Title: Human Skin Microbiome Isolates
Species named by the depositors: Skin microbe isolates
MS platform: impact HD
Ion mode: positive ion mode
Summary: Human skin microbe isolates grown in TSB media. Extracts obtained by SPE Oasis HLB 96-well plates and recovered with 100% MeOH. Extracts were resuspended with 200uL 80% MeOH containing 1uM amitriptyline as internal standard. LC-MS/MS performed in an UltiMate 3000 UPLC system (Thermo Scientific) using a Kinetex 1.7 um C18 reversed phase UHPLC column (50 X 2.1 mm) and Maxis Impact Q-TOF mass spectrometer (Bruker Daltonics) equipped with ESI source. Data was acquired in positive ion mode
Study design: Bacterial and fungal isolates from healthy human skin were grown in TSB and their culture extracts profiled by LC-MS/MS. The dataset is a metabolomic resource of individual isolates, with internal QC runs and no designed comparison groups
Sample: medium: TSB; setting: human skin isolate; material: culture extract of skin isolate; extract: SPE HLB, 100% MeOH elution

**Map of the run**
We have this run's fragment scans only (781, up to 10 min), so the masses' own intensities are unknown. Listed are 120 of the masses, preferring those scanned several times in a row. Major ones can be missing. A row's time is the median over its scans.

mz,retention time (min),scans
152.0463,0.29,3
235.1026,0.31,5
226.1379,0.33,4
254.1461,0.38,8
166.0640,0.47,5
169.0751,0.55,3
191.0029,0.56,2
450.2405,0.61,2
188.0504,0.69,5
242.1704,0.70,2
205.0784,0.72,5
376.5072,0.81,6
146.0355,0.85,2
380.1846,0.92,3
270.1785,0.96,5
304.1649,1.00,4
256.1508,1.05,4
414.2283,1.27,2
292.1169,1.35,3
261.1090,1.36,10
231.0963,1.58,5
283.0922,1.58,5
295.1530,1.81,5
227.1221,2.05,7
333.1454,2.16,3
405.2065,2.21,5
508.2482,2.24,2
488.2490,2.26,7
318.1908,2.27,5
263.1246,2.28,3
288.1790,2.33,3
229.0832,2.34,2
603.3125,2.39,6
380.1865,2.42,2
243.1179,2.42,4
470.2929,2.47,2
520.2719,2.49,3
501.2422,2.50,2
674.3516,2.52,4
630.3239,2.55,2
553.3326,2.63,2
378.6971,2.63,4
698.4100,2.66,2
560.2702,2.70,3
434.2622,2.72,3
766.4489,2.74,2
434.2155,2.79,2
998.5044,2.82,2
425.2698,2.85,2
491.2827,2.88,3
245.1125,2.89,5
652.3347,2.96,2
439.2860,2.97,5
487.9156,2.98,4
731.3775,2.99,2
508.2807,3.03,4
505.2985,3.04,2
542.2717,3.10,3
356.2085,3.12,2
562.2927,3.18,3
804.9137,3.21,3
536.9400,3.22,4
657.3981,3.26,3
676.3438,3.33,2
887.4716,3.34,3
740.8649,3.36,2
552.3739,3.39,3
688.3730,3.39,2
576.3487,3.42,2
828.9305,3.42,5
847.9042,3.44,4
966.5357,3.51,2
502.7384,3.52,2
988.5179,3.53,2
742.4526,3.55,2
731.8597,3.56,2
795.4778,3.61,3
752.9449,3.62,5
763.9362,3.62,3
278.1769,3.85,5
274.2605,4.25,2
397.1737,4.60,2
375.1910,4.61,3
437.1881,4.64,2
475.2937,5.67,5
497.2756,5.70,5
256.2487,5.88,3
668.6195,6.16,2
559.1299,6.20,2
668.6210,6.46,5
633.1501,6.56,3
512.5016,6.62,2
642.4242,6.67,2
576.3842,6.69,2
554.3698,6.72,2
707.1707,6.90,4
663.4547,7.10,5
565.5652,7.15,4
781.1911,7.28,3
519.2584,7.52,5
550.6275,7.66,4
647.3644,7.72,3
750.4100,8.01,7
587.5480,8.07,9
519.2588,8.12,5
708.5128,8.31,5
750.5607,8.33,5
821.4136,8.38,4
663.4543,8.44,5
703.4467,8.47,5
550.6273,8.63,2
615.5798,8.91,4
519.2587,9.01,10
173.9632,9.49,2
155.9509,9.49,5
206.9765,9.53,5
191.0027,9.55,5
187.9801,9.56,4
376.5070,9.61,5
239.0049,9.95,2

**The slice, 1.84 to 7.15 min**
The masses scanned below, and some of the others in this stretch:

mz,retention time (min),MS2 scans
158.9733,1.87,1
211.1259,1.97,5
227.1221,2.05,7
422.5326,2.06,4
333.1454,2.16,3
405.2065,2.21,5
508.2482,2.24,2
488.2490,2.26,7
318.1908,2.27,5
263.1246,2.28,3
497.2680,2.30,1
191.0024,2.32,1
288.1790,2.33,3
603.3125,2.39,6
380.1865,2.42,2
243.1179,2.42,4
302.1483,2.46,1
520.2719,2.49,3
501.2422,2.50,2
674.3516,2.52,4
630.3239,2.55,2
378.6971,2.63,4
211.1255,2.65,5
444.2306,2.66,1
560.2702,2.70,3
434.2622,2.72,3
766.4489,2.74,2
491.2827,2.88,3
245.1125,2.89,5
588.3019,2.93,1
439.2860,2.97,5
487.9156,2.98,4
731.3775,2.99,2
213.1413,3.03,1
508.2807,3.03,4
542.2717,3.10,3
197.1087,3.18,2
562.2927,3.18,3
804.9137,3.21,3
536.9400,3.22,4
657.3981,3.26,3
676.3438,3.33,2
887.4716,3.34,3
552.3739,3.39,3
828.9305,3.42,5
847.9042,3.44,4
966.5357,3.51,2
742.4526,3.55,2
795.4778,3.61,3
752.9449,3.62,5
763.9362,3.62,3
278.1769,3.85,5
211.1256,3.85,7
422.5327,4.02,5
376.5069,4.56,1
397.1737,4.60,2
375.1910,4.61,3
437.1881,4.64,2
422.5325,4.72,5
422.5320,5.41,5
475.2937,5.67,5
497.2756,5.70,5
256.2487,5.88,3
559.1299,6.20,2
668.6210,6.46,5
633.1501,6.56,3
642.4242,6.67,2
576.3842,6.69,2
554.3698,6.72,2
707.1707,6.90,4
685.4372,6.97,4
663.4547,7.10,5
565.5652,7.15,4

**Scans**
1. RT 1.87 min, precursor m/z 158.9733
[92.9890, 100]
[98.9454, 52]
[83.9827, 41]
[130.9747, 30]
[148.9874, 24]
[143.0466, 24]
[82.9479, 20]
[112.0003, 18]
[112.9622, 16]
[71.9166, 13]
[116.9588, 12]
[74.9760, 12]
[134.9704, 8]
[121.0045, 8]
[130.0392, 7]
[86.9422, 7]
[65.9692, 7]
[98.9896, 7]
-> Reads as inorganic or metal-containing ion. (p = 0.80)

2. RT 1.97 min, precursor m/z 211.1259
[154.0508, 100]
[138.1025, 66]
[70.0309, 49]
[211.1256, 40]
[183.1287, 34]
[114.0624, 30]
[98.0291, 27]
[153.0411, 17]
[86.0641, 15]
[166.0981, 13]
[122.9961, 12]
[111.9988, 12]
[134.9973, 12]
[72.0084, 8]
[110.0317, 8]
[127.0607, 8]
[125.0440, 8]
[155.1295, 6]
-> No formula scored well. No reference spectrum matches.

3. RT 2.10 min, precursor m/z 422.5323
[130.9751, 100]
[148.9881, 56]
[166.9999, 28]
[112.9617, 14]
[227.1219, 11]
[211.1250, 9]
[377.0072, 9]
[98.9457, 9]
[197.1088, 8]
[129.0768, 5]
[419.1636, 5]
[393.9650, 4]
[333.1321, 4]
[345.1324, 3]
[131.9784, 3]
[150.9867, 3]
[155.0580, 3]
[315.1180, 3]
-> Reads as inorganic or metal-containing ion. (p = 0.80)

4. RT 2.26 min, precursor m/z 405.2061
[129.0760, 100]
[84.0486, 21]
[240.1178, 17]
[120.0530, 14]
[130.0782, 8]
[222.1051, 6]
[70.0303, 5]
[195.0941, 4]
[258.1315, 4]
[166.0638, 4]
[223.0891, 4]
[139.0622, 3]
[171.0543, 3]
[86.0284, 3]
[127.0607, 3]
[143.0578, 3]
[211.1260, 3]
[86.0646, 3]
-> Probably not a sample metabolite as such: magnesium adduct ion, MgC14H34N2O8Na+. (p = 0.58)

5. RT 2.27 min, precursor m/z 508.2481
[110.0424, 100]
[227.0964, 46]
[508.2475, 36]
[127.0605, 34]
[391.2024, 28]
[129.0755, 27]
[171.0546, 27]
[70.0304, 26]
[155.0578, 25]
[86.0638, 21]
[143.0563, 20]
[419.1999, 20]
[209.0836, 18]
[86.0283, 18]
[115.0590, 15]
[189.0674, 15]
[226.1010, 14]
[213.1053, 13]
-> No formula scored well. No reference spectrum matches.

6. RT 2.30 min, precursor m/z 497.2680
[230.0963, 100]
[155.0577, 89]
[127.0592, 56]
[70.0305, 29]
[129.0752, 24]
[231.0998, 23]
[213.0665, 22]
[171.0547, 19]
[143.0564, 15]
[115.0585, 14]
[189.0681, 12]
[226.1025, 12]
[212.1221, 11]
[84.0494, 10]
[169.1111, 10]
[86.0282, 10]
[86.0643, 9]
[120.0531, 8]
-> No formula scored well. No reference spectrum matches.

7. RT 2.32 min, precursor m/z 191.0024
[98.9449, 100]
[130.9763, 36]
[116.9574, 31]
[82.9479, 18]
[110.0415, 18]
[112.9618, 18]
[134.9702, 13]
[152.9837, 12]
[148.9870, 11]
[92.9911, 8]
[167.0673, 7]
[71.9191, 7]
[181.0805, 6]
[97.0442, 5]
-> Reads as inorganic or metal-containing ion. (p = 0.80)

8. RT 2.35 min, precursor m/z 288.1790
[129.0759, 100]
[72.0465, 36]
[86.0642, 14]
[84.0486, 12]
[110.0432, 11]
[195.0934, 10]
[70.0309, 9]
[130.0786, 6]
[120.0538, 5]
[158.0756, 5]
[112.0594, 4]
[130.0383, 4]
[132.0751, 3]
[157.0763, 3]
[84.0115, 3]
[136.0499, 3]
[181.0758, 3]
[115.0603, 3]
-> Probably not a sample metabolite as such: magnesium adduct ion, MgC13H28O5+. (p = 0.64)

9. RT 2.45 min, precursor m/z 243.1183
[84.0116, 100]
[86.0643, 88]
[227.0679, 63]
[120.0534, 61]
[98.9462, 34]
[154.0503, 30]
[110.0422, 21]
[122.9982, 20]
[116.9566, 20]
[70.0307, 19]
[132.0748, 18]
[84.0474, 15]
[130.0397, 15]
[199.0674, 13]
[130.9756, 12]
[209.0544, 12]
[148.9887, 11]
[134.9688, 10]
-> No formula scored well. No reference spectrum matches.

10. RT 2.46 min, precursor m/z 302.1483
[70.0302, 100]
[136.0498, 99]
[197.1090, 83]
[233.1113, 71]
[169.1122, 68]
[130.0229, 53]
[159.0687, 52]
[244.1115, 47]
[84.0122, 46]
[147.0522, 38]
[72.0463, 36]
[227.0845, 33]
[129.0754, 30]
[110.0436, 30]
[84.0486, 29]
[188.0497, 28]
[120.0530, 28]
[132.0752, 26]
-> No formula scored well. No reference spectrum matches.

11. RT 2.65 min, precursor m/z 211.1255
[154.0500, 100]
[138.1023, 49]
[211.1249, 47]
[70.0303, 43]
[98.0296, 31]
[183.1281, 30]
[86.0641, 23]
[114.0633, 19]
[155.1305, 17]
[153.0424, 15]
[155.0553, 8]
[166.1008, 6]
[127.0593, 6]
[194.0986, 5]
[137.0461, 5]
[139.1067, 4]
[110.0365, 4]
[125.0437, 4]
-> No formula scored well. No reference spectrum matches.

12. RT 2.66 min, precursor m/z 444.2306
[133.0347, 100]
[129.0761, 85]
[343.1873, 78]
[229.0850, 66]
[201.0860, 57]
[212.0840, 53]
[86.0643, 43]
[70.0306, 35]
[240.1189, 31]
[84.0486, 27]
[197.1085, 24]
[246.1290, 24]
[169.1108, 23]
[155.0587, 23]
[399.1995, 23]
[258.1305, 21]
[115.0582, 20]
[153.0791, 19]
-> No formula scored well. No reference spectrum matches.

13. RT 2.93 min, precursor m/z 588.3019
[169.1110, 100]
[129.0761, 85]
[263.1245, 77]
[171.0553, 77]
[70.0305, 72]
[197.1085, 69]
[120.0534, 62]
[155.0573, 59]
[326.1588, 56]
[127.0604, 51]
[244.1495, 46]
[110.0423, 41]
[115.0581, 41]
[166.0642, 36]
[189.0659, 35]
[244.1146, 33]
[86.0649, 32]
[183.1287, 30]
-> No formula scored well. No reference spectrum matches.

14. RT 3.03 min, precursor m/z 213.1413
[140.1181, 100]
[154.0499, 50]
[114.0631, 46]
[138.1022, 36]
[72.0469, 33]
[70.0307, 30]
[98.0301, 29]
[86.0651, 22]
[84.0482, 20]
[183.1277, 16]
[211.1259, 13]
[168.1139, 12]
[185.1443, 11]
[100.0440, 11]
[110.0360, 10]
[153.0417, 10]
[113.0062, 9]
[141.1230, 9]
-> No formula scored well. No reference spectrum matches.

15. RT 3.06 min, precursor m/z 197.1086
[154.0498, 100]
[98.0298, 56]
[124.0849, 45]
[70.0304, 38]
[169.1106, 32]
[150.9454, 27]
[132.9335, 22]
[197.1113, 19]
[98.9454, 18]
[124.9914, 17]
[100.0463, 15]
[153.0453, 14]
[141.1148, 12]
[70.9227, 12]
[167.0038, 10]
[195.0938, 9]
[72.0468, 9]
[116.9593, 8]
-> No formula scored well. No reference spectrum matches.

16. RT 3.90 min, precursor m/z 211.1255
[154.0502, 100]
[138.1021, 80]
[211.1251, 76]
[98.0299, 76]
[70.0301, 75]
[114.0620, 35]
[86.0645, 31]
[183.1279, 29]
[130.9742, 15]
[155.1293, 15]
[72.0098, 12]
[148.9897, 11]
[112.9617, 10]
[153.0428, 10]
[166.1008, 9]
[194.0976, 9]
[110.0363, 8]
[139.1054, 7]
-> No formula scored well. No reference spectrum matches.

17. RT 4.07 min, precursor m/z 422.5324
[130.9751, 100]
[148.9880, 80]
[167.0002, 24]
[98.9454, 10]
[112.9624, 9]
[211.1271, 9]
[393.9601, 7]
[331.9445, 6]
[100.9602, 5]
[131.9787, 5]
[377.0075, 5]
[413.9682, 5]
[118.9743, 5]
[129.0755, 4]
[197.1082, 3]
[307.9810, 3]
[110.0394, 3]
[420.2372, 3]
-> Reads as inorganic or metal-containing ion. (p = 0.80)

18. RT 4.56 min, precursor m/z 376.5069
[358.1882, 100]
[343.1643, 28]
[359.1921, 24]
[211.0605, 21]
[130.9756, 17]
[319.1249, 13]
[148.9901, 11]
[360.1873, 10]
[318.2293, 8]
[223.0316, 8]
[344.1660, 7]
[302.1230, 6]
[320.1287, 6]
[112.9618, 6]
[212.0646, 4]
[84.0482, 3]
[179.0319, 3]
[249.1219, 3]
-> Reads as inorganic or metal-containing ion. This scan alone may not settle the call. (p = 0.77)

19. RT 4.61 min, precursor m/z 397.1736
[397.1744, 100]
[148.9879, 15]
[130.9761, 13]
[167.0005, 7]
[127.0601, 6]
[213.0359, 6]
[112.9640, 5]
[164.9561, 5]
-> Ion formula probably C20H26N2NaO5+. This scan alone may not settle the call.

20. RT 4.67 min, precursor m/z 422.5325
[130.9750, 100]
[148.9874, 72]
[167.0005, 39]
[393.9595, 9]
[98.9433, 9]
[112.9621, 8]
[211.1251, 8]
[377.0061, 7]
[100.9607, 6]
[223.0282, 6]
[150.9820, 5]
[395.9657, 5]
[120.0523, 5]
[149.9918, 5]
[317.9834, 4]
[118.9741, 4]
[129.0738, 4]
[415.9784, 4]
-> Reads as inorganic or metal-containing ion. (p = 0.80)

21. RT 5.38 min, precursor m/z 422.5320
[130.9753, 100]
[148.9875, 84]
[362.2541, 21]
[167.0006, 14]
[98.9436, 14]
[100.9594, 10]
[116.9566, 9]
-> Reads as inorganic or metal-containing ion. (p = 0.80)

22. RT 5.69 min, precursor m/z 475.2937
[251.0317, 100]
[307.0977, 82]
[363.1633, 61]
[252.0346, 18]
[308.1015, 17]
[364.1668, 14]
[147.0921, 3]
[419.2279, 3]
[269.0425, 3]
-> Ion formula probably C26H35N8O+. Another ion of the same compound would help confirm this. Some main peaks are unassigned, so the spectrum may be mixed.

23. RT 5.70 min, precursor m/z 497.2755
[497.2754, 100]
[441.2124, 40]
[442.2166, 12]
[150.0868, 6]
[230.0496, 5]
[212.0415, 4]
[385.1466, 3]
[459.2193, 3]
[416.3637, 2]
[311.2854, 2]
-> Ion formula probably C26H34N8NaO+. This scan alone may not settle the call. (p = 0.78).
Peak assignments:
  m/z 212.0415 C7H5N6NaO+•
  m/z 441.2124 C22H26N8NaO+
  m/z 497.2754 C26H34N8NaO+ (precursor)

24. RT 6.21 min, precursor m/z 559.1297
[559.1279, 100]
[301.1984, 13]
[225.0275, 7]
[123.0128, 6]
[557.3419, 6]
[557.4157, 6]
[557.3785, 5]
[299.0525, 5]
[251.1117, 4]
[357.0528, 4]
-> Ion formula probably C26H25ClN6NaO3S+. This scan alone may not settle the call.

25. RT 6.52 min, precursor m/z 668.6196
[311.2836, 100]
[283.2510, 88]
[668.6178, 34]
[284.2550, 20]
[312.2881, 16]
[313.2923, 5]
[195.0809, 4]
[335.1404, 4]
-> Ion formula probably C41H82NO5+. This scan alone may not settle the call.

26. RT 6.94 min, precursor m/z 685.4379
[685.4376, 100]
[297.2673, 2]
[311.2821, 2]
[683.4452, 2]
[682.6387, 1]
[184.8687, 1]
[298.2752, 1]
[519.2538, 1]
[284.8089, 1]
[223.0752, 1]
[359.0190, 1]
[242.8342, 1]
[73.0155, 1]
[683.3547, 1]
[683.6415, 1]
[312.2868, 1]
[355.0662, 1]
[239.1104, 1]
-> The ion is C42H63NaO4P+. Another ion of the same compound would help confirm this.

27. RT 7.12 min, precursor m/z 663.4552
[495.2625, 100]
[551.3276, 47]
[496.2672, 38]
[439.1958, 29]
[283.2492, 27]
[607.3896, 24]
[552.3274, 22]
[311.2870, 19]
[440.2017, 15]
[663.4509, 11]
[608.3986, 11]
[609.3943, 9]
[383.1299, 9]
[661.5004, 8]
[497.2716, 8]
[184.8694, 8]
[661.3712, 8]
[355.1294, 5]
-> The ion is C42H64O4P+. This scan alone may not settle the call.

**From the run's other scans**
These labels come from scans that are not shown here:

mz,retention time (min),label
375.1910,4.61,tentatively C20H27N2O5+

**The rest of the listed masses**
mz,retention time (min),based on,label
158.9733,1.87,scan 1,probably an inorganic or metal-containing ion
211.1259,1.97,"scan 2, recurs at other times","not assigned (perhaps background, or a peak's tail)"
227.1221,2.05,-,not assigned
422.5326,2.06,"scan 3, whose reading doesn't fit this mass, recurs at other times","not assigned (perhaps background, or a peak's tail)"
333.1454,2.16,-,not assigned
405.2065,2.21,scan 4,probably a magnesium adduct ion
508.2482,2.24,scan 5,not assigned
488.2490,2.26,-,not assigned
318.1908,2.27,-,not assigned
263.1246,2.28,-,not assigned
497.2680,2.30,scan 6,not assigned
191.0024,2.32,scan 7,probably an inorganic or metal-containing ion
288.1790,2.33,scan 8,probably a magnesium adduct ion
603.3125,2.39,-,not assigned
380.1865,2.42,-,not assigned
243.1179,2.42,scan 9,not assigned
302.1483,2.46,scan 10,not assigned
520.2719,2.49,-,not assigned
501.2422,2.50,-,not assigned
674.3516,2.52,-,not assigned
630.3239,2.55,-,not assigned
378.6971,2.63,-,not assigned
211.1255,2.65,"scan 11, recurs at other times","not assigned (perhaps background, or a peak's tail)"
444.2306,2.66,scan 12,not assigned
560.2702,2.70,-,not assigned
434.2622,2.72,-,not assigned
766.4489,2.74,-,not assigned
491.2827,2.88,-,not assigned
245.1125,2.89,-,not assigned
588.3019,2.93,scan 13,not assigned
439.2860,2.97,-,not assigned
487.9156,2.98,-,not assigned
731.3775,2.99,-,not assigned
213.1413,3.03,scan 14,not assigned
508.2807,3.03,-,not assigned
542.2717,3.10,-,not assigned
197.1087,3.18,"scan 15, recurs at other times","not assigned (perhaps background, or a peak's tail)"
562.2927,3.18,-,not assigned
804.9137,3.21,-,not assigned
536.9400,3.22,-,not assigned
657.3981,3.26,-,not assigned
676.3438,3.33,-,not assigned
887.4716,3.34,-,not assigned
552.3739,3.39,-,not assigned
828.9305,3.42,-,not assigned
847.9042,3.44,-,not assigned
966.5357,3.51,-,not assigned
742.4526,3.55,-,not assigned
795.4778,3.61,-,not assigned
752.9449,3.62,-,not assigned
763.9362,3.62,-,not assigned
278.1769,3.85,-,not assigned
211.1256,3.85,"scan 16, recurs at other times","not assigned (perhaps background, or a peak's tail)"
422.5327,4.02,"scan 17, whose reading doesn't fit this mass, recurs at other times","not assigned (perhaps background, or a peak's tail)"
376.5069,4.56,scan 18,probably an inorganic or metal-containing ion
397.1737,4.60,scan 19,tentatively C20H26N2NaO5+
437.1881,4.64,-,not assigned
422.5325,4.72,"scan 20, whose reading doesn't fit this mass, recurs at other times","not assigned (perhaps background, or a peak's tail)"
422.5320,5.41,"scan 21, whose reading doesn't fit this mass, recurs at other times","not assigned (perhaps background, or a peak's tail)"
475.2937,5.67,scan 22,tentatively C26H35N8O+ (the spectrum may be mixed)
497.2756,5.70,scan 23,tentatively C26H34N8NaO+
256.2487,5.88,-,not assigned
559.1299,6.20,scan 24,tentatively C26H25ClN6NaO3S+
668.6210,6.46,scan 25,tentatively C41H82NO5+
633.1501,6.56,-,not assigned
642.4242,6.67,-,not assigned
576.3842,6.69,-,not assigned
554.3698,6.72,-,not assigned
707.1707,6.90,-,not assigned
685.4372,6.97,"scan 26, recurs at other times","probably C42H63NaO4P+ (perhaps background, or a peak's tail)"
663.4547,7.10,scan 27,probably C42H64O4P+
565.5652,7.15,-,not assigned